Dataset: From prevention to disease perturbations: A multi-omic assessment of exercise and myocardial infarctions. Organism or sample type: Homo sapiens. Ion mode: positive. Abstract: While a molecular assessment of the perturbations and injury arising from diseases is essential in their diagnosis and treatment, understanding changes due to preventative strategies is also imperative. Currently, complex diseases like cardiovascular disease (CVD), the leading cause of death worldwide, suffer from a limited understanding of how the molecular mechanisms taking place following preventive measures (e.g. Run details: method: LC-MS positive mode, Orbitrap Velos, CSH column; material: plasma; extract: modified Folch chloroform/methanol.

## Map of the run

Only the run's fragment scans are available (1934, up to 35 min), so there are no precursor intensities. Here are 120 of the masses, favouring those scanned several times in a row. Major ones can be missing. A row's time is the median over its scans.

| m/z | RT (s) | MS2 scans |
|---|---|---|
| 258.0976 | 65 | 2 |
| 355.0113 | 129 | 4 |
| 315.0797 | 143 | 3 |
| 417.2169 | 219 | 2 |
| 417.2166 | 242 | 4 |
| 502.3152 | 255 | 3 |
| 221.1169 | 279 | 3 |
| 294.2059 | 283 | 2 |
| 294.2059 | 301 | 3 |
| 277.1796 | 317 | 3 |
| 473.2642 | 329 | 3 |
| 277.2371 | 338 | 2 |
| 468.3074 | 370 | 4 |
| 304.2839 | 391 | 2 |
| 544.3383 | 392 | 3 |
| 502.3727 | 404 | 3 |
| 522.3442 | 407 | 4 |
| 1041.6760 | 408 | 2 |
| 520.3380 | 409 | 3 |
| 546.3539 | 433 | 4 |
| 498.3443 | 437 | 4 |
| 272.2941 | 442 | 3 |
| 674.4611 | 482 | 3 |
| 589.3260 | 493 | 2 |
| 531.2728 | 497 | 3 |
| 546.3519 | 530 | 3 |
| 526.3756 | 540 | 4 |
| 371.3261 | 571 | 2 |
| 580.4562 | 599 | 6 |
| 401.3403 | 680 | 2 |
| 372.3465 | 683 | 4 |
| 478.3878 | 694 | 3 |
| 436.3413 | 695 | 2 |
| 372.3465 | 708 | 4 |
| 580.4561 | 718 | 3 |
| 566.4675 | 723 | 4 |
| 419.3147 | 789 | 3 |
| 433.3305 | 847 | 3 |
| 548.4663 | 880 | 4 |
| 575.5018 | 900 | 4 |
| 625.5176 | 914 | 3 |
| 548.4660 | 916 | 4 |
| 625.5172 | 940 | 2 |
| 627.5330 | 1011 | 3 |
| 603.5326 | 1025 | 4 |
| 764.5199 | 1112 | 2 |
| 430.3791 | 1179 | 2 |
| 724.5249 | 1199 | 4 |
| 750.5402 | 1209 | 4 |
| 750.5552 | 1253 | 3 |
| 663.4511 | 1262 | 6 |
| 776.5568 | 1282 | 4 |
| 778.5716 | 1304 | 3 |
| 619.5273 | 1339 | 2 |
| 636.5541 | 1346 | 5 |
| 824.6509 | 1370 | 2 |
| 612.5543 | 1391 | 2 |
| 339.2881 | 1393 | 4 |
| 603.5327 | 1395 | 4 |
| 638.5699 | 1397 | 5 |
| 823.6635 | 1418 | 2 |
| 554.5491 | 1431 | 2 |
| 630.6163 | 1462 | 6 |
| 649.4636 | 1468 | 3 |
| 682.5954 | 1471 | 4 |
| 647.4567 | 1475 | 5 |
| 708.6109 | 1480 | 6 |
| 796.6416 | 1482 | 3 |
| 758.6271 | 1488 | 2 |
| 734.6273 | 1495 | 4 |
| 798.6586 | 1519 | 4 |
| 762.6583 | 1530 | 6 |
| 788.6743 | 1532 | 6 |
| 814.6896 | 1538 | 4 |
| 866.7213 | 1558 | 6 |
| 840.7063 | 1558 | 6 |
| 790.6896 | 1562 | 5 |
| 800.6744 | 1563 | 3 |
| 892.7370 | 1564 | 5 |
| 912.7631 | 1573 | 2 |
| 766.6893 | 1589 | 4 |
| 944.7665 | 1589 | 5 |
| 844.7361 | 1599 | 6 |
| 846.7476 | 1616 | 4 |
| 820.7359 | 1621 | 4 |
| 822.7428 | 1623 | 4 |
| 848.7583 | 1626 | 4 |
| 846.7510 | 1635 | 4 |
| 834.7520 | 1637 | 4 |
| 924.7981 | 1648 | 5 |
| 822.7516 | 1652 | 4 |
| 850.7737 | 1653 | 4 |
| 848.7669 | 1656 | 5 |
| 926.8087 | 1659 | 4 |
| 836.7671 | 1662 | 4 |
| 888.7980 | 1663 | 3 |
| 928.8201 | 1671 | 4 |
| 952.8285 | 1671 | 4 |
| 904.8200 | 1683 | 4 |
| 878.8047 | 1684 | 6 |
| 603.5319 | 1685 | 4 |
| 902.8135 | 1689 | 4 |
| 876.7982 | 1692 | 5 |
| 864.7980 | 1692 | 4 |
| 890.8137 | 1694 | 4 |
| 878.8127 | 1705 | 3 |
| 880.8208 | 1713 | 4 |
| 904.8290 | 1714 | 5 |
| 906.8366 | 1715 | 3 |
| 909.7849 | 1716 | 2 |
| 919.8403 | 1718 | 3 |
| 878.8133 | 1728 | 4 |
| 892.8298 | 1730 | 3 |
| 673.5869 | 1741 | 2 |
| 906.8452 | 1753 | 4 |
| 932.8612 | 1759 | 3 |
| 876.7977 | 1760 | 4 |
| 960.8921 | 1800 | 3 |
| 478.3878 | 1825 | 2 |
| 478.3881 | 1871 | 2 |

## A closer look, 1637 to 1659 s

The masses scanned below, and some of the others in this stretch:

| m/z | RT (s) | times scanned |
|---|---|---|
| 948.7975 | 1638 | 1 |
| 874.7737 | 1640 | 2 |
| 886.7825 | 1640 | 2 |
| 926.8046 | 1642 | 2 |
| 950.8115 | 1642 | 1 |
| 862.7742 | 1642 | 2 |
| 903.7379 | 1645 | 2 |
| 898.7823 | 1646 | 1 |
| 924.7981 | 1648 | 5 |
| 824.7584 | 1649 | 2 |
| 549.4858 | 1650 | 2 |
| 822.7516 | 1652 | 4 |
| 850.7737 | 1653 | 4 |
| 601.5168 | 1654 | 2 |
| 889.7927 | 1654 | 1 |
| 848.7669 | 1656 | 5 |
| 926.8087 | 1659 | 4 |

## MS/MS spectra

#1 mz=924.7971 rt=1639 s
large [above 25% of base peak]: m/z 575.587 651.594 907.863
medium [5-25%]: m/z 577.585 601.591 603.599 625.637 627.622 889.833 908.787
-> Tentative composition C59H106NO6+. Some main peaks are unassigned, so the spectrum may be mixed.

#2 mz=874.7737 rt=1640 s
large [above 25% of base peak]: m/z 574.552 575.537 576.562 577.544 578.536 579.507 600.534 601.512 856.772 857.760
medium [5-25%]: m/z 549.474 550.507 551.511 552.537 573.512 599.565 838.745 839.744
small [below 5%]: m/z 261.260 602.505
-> Tentative composition C55H102NO6+. What was isolated is the M+2 isotope of that ion.

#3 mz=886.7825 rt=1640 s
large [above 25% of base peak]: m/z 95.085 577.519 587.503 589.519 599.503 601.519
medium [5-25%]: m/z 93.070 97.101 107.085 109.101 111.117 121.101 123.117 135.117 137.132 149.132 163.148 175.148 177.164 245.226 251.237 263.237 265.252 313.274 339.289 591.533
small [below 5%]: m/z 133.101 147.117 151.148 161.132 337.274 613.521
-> Lipid: TG 53:4 (C56H100O6, [M+NH4]+).
Fragment ions:
  601.519 = C39H69O4+
  599.503 = C39H67O4+
  591.533 = C38H71O4+
  589.519 = C38H69O4+
  587.503 = C38H67O4+
  577.519 = C37H69O4+
  339.289 = C21H39O3+
  337.274 = C21H37O3+
  313.274 = C19H37O3+
  265.252 = C18H33O+
  263.237 = C18H31O+
  251.237 = C17H31O+
  245.226 = C18H29+
  177.164 = C13H21+
  175.148 = C13H19+
  163.148 = C12H19+
  161.132 = C12H17+
  151.148 = C11H19+
  149.132 = C11H17+
  147.117 = C11H15+
  137.132 = C10H17+
  135.117 = C10H15+
  133.101 = C10H13+
  123.117 = C9H15+
  121.101 = C9H13+
  111.117 = C8H15+
  109.101 = C8H13+
  107.085 = C8H11+
  97.101 = C7H13+
  95.085 = C7H11+
  93.070 = C7H9+

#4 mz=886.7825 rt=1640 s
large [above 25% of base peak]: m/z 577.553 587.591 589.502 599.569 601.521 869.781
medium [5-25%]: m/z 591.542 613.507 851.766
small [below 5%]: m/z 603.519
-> Tentative composition C56H104NO6+. Confidence 0.74.
Fragment ions:
  869.781 = C56H103NO5+•
  613.507 = C39H67NO4+•
  601.521 = C39H69O4+
  577.553 = C38H73O3+

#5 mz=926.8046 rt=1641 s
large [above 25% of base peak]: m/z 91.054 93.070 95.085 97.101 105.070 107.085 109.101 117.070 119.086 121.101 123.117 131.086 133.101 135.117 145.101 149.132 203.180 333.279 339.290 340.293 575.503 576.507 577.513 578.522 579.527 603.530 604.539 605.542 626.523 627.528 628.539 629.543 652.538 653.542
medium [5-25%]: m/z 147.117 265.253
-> The ion is C59H106NO6+. Confidence 0.96. Likely class: Glycerolipids. What was isolated is the M+2 isotope of that ion.

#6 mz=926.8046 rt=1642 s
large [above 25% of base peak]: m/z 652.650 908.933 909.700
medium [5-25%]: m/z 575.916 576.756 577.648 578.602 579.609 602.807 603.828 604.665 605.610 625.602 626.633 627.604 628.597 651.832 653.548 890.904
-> Tentative composition C59H106NO6+. What was isolated is the M+2 isotope of that ion.

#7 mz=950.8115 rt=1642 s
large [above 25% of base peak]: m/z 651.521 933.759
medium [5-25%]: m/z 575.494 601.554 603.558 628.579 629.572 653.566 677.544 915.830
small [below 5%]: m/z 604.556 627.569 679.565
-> Tentative composition C61H108NO6+.

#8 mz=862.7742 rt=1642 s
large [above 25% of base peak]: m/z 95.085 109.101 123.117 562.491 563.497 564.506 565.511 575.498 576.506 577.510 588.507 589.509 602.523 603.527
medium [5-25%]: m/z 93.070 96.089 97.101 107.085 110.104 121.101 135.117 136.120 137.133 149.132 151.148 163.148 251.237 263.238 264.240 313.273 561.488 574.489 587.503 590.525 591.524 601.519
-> The ion is C54H102NO6+. What was isolated is the M+2 isotope of that ion.

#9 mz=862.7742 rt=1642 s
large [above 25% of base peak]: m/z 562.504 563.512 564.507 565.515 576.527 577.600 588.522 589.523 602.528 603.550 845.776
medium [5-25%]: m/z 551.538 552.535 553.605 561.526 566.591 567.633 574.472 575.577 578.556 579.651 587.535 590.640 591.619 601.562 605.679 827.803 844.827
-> Tentative composition C54H102NO6+. What was isolated is the M+2 isotope of that ion.

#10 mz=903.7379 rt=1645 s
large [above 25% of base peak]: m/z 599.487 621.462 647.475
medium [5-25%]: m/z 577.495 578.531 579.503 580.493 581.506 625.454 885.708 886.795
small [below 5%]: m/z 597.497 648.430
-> The ion is C57H100NaO6+. A better scan would help confirm this.

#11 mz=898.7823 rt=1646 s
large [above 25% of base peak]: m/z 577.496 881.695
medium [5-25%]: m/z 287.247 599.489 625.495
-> The ion is C57H104NO6+. A better scan would help confirm this. Some main peaks are unassigned, so the spectrum may be mixed.

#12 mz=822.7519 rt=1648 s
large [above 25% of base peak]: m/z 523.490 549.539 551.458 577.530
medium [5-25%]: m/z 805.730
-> Tentative composition C51H100NO6+. A better scan would help confirm this.

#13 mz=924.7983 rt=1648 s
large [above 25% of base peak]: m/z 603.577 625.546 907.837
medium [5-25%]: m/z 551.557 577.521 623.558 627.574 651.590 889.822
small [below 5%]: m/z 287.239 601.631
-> Tentative composition C59H106NO6+.

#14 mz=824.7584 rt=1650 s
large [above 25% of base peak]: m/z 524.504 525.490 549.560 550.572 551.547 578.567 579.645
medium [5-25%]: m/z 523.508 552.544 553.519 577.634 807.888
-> Tentative composition C51H100NO6+. What was isolated is the M+2 isotope of that ion.

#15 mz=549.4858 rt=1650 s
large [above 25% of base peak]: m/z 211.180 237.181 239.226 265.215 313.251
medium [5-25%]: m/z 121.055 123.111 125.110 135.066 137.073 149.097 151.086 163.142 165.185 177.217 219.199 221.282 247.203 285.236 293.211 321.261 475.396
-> The ion is C35H65O4+. A better scan would help confirm this.

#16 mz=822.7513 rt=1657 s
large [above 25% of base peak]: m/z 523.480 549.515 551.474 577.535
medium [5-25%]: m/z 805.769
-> Tentative composition C51H100NO6+. A better scan would help confirm this.

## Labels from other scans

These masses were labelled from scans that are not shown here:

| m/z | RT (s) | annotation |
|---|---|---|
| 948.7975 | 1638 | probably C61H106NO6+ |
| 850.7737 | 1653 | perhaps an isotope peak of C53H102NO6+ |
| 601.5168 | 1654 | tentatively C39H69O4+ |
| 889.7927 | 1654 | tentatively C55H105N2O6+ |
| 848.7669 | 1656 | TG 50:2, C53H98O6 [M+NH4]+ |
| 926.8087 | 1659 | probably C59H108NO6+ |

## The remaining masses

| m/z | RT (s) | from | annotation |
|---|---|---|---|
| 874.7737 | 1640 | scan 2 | perhaps an isotope peak of C55H102NO6+ |
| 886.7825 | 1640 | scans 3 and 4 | TG 53:4, C56H100O6 [M+NH4]+ |
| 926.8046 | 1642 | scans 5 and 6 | perhaps an isotope peak of C59H106NO6+ |
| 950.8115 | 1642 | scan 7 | tentatively C61H108NO6+ |
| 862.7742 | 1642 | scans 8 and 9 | perhaps an isotope peak of C54H102NO6+ |
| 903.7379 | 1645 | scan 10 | probably C57H100NaO6+ |
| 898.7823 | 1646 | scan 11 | probably C57H104NO6+ (the spectrum may be mixed) |
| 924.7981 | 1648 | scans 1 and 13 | tentatively C59H106NO6+ (the spectrum may be mixed) |
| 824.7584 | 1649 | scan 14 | perhaps an isotope peak of C51H100NO6+ |
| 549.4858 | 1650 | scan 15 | probably C35H65O4+ |
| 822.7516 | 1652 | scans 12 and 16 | tentatively C51H100NO6+ |